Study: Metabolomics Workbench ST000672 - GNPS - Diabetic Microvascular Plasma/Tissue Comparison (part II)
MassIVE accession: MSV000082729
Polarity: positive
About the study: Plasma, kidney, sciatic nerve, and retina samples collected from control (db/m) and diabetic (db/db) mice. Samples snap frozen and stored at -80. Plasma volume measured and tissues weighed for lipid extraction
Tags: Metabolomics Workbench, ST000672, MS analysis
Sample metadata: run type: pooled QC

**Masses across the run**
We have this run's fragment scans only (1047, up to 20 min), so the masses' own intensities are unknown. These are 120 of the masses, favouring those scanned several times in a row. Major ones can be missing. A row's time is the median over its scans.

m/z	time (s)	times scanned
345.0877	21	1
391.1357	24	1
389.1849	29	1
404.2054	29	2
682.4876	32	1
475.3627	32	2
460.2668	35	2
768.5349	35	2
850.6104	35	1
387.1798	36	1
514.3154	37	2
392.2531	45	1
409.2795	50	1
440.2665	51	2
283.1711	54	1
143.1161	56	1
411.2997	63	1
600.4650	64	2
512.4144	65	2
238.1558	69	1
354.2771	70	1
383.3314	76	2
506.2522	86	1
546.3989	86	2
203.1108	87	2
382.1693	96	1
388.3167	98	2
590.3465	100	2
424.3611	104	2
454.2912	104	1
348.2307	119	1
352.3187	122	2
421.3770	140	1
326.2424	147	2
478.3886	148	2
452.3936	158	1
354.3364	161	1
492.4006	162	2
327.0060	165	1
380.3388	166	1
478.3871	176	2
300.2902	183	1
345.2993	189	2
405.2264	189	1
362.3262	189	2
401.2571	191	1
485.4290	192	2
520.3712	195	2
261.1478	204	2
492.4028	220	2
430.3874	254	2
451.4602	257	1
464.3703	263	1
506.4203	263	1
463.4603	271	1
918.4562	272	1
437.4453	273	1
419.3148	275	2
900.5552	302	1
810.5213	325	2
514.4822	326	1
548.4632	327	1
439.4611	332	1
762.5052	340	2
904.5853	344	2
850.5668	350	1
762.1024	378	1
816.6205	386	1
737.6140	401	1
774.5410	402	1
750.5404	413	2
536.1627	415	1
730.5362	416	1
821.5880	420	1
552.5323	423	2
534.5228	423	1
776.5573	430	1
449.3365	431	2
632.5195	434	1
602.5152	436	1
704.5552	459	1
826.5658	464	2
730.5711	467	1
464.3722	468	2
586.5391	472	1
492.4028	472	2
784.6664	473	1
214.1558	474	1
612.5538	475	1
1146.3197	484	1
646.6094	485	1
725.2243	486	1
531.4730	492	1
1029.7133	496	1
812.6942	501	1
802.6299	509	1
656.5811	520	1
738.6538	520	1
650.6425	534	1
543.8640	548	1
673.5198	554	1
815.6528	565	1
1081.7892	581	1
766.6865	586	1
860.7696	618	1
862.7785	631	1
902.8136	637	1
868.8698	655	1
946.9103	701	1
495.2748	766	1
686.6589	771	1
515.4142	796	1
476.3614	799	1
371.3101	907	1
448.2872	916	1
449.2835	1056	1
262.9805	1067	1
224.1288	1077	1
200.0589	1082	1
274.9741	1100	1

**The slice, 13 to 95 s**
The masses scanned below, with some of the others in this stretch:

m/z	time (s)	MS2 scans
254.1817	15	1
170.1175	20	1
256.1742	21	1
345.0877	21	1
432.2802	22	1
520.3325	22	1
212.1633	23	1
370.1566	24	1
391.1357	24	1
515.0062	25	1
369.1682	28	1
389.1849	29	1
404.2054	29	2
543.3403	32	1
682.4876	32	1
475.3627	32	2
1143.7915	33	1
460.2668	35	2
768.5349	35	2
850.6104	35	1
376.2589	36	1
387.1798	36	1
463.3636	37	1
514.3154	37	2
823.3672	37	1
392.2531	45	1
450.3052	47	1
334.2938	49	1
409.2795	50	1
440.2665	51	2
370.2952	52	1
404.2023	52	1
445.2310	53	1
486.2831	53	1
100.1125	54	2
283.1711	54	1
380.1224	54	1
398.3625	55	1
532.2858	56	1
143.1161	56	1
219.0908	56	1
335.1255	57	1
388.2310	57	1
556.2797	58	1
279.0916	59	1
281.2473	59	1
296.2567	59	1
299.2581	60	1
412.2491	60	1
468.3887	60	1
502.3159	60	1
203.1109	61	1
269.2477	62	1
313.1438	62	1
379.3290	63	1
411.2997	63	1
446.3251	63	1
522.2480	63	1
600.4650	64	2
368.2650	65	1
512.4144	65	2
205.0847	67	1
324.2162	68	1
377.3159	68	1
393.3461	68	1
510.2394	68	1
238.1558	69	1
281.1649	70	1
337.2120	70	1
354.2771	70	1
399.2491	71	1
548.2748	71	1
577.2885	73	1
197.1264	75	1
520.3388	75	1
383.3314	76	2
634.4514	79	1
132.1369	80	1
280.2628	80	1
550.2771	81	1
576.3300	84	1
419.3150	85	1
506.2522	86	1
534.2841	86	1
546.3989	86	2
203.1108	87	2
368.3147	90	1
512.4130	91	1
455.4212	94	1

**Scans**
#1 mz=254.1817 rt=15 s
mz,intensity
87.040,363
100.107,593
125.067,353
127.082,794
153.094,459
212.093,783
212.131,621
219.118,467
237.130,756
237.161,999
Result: No formula scored well. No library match.

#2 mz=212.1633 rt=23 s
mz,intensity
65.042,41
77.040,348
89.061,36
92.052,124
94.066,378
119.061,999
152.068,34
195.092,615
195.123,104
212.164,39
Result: Tentative composition C12H22NO2+. Another ion of the same compound would help confirm this.

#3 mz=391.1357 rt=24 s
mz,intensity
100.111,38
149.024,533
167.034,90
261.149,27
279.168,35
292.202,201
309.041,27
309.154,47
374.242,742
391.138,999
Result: Tentative composition C20H23O8+. This spectrum alone may not be enough to confirm it.

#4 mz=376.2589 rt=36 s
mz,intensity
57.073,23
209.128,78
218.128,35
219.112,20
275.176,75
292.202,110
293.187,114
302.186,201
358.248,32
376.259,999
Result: Tentatively CC(C)(C)C(=O)Nc1cc(NC(=O)C(C)(C)C)cc(NC(=O)C(C)(C)C)c1 (C21H33N3O3, [M+H]+). Confidence 0.70. Class: Benzene and substituted derivatives.
Annotated peaks:
- 376.259 = precursor
- 358.248 = C21H32N3O2+ (loss of H2O)
- 302.186 = C17H24N3O2+ (loss of C4H10O)
- 293.187 = C16H25N2O3+ (loss of C5H9N)
- 292.202 = C16H26N3O2+ (loss of C5H8O)
- 275.176 = C16H23N2O2+
- 219.112 = C12H15N2O2+
- 218.128 = C12H16N3O+
- 209.128 = C11H17N2O2+
Chance of each structure for C21H33N3O3 [M+H]+:
- CC(C)(C)C(=O)Nc1cc(NC(=O)C(C)(C)C)cc(NC(=O)C(C)(C)C)c1 (0.70)
- not listed (0.30)

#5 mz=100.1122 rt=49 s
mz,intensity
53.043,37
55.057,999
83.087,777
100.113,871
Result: Composition C6H14N+; not identified further.

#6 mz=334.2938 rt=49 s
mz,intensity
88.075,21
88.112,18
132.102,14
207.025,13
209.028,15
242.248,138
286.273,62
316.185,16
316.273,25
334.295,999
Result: Tentative composition C18H40NO4+. Confidence 0.66.
Annotated peaks:
- 334.295 = precursor
- 286.273 = C17H36NO2+ (loss of CH4O2)
- 242.248 = C15H32NO+ (loss of C3H8O3)
- 132.102 = C6H14NO2+
- 88.112 = C5H14N+
- 88.075 = C4H10NO+

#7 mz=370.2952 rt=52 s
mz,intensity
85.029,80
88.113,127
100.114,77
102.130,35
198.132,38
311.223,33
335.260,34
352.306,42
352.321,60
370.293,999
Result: Tentative composition C21H40NO4+. This scan alone may not settle the call.

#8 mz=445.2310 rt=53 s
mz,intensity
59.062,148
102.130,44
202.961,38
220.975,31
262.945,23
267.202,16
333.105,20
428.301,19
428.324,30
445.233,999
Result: Composition C24H33N2O6+; not identified further. Another ion of the same compound would help confirm this.

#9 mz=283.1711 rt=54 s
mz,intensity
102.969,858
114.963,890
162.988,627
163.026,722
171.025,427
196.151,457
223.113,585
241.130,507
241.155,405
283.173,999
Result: No formula scored well. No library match.

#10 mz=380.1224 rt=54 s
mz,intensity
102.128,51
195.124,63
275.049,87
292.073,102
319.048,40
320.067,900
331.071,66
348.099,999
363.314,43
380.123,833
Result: Tentatively COCCCn1c(=O)c2c(N)c3c(=O)c4ccccc4c(=O)c3c(N)c2c1=O (C20H17N3O5, [M+H]+). Confidence 0.58.
Annotated peaks:
- 380.123 = precursor
- 348.099 = C19H14N3O4+ (loss of CH4O)
- 331.071 = C19H11N2O4+
- 320.067 = C17H10N3O4+ (loss of C3H8O)
- 292.073 = C16H10N3O3+ (loss of C4H8O2)
Chance of each structure for C20H17N3O5 [M+H]+:
- COCCCn1c(=O)c2c(N)c3c(=O)c4ccccc4c(=O)c3c(N)c2c1=O (0.58)
- CCC(OC)n1c(=O)c2c(N)c3c(=O)c4ccccc4c(=O)c3c(N)c2c1=O (0.05)
- COCCCNc1c2c(=O)[nH]c(=O)c2c(N)c2c(=O)c3ccccc3c(=O)c12 (0.04)
- not listed (0.33)

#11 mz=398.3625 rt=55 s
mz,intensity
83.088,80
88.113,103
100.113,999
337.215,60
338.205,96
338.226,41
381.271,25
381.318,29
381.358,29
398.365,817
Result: Tentative composition C24H48NO3+. This scan alone may not settle the call. Confidence 0.85.
Annotated peaks:
- 398.365 = precursor
- 100.113 = C6H14N+
- 88.113 = C5H14N+

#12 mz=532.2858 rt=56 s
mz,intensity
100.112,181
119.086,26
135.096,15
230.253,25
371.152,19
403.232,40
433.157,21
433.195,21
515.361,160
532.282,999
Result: Small ions: 119.086 C9H11+, 100.112 C6H14N+. No formula scored well. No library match.

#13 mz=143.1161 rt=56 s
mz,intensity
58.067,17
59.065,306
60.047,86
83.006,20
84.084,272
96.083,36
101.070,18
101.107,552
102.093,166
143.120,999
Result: Neutral losses: C2H2O to 101.107. Small ions: 101.107 C5H13N2+. No formula scored well. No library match.

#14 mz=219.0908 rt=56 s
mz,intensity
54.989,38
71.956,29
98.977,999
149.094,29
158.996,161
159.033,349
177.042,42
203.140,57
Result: Reads as metal adduct ion. Confidence 0.71.

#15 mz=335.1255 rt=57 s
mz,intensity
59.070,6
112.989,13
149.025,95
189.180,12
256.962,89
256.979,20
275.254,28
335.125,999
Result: Tentative composition C19H20NaO4+. Another ion of the same compound would help confirm this.

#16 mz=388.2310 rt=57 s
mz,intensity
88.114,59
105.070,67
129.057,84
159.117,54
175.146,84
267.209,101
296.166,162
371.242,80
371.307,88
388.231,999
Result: Small ions: 159.117 C12H15+, 105.070 C8H9+. No formula scored well. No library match.

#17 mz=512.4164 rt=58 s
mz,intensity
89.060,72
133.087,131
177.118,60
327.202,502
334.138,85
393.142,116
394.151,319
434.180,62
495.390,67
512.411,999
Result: Neutral losses: NH3 to 495.390. Small ions: 89.060 C4H9O2+. No formula scored well. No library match.

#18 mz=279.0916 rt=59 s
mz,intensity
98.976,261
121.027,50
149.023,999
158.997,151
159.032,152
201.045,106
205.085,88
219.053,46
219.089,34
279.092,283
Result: Composition C18H16OP+; not identified further. Much of the strong signal is not assigned to this ion.

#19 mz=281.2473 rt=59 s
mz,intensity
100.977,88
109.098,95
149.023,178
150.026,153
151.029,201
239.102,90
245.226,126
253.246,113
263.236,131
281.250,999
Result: Neutral losses: 2 H2O to 245.226. No formula scored well. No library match.

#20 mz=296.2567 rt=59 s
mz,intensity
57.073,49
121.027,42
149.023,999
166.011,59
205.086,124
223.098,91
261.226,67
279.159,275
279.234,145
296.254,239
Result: Tentative composition C18H34NO2+. This spectrum alone may not be enough to confirm it. Much of the strong signal is not assigned to this ion.

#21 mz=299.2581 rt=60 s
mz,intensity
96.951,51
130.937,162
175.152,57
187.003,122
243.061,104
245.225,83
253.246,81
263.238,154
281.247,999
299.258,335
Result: Likely formula C18H34O3 ([M+H]+, ion C18H35O3+). This scan alone may not settle the call. Confidence 0.77.
Annotated peaks:
- 299.258 = precursor
- 281.247 = C18H33O2+ (loss of H2O)
- 263.238 = C18H31O+ (loss of 2 H2O)
Chance of each structure for C18H34O3 [M+H]+:
- 10-Oxooctadecanoic acid, CCCCCCCCC(=O)CCCCCCCCC(=O)O (0.12)
- 12-Oxooctadecanoic acid, CCCCCCC(=O)CCCCCCCCCCC(=O)O (0.06)
- 4-Oxooctadecanoic acid, CCCCCCCCCCCCCCC(=O)CCC(=O)O (0.03)
- not listed (0.79)

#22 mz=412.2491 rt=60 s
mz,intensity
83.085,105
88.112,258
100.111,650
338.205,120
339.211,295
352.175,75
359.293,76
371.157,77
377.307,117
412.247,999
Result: Small ions: 100.111 C6H14N+, 88.112 C5H14N+, 83.085 C6H11+. No formula scored well. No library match.

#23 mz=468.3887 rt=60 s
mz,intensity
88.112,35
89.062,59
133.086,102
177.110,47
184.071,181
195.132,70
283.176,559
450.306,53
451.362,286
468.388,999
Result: Neutral losses: NH3 to 451.362. Small ions: 88.112 C5H14N+. No formula scored well. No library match.

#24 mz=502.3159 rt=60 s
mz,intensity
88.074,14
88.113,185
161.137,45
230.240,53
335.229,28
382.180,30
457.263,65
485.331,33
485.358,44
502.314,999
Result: Small ions: 88.113 C5H14N+. No formula scored well. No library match.

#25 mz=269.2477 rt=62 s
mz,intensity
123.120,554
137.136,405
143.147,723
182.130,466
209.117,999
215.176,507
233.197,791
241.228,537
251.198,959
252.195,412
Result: No formula scored well. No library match.

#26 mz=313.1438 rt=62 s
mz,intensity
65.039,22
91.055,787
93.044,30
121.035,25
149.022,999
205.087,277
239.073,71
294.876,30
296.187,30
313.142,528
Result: Tentative composition C19H21O4+. Confidence 0.88. Class: Benzene and substituted derivatives. This scan alone may not settle the call.
Annotated peaks:
- 313.142 = precursor
- 205.087 = C12H13O3+
- 91.055 = C7H7+

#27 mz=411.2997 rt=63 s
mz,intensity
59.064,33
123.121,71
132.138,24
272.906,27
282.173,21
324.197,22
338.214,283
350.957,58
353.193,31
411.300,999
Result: Small ions: 132.138 C7H18NO+. No formula scored well. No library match.

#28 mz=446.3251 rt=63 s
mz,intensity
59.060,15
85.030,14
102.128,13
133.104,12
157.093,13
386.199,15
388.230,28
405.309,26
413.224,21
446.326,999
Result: Tentative composition C27H44NO4+.

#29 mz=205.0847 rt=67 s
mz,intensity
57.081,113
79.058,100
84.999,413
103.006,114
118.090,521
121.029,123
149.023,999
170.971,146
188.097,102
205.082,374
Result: Likely formula C12H12O3 ([M+H]+, ion C12H13O3+).

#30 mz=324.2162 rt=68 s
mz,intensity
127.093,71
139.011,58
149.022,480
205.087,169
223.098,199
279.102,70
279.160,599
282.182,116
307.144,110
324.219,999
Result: Composition C18H30NO4+; not identified further. This scan alone may not settle the call. Confidence 0.96.
Annotated peaks:
- 324.219 = precursor
- 282.182 = C16H26O4+•
- 279.160 = C16H23O4+ (loss of C2H7N)
- 223.098 = C12H15O4+
- 149.022 = C8H5O3+

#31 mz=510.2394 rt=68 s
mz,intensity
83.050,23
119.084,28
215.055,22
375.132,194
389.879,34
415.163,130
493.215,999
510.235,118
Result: Neutral losses: NH3 to 493.215. Candidate ion formulas, none certain: C24H36N3O9+, score 0.16. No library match.

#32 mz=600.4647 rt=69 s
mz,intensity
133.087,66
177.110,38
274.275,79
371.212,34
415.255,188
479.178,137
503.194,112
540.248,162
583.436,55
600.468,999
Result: Composition C30H66NO10+; not identified further. This scan alone may not settle the call.

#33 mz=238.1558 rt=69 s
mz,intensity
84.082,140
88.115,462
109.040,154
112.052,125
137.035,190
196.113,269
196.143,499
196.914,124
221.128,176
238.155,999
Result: Small ions: 109.040 C5H5N2O+. No formula scored well. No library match.

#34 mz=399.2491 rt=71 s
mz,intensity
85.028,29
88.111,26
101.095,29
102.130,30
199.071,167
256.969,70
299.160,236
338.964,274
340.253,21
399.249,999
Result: Composition C18H40O7P+; not identified further. This scan alone may not settle the call.

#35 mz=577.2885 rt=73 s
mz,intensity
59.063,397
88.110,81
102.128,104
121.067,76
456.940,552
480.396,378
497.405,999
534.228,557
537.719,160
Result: Tentative composition C29H47NaO8P+. Another ion of the same compound would help confirm this.

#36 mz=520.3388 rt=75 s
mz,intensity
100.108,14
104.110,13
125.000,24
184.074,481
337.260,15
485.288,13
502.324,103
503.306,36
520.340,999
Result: Likely formula C26H50NO7P ([M+H]+, ion C26H51NO7P+). Confidence 0.95. Class: Glycerophospholipids.
Annotated peaks:
- 520.340 = precursor
- 184.074 = C5H15NO4P+
- 125.000 = C2H6O4P+

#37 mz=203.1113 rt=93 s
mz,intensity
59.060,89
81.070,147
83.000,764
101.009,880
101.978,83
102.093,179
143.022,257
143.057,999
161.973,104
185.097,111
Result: Small ions: 81.070 C6H9+, 59.060 C2H7N2+. No formula scored well. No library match.

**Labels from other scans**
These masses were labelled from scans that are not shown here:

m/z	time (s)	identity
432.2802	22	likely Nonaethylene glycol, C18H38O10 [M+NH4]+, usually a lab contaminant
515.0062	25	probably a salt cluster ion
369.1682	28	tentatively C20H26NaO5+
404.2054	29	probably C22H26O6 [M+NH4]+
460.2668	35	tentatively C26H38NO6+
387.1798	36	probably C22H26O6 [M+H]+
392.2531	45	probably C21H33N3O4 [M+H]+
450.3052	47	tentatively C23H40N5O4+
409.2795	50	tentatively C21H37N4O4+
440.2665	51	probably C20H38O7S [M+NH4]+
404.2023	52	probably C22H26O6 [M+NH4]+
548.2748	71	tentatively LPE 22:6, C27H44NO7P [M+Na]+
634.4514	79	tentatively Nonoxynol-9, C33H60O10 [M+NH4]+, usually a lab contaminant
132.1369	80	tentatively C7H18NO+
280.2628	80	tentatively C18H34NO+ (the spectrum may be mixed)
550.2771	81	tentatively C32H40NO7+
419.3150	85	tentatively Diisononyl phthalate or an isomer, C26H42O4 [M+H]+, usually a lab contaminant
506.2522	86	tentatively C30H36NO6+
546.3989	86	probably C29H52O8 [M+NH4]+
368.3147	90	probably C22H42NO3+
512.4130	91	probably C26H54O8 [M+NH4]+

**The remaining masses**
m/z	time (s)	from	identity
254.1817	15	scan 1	unassigned
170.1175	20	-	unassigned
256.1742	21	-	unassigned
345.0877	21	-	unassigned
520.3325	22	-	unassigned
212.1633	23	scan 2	tentatively C12H22NO2+
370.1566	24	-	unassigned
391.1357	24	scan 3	tentatively C20H23O8+
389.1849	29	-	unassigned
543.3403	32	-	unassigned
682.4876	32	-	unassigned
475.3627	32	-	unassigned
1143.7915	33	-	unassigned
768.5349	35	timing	probably [2M+NH4]+ of the molecule that gives 376.2589 (C21H33N3O3), usually a lab contaminant
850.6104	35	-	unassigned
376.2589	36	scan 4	tentatively CC(C)(C)C(=O)Nc1cc(NC(=O)C(C)(C)C)cc(NC(=O)C(C)(C)C)c1, C21H33N3O3 [M+H]+, usually a lab contaminant
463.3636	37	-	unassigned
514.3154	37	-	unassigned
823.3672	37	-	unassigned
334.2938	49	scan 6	tentatively C18H40NO4+
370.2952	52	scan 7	tentatively C21H40NO4+
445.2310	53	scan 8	probably C24H33N2O6+
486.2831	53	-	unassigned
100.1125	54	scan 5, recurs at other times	probably C6H14N+ (perhaps background, or a peak's tail)
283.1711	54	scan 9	unassigned
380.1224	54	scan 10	tentatively COCCCn1c(=O)c2c(N)c3c(=O)c4ccccc4c(=O)c3c(N)c2c1=O, C20H17N3O5 [M+H]+
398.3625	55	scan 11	tentatively C24H48NO3+
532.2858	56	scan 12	unassigned
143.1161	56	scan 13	unassigned
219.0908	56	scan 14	probably a metal adduct ion
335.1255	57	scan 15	tentatively C19H20NaO4+
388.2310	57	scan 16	unassigned
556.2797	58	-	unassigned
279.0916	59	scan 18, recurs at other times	probably C18H16OP+ (the spectrum may be mixed) (perhaps background, or a peak's tail)
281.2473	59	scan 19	unassigned
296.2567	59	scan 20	tentatively C18H34NO2+ (the spectrum may be mixed)
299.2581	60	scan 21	probably C18H34O3 [M+H]+
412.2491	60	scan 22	unassigned
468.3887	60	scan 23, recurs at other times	unassigned (perhaps background, or a peak's tail)
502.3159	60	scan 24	unassigned
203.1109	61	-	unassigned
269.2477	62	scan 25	unassigned
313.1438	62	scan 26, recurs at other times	tentatively C19H21O4+ (perhaps background, or a peak's tail)
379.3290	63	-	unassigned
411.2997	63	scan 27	unassigned
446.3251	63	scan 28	tentatively C27H44NO4+
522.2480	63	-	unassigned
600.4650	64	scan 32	probably C30H66NO10+
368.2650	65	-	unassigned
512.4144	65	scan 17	unassigned
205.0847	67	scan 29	probably C12H12O3 [M+H]+
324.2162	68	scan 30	probably C18H30NO4+
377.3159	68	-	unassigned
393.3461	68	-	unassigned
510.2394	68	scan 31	unassigned
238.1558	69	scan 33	unassigned
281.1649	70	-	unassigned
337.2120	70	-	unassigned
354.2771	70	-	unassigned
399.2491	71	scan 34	probably C18H40O7P+
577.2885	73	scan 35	tentatively C29H47NaO8P+
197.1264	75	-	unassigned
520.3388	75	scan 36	probably C26H50NO7P [M+H]+
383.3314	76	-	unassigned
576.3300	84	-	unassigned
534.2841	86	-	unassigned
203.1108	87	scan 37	unassigned
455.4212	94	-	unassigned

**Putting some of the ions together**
- At 36 s, 2 masses probably come from one molecule, tentatively CC(C)(C)C(=O)Nc1cc(NC(=O)C(C)(C)C)cc(NC(=O)C(C)(C)C)c1 (C21H33N3O3), usually a lab contaminant: 376.2589 [M+H]+ and 768.5349 [2M+NH4]+.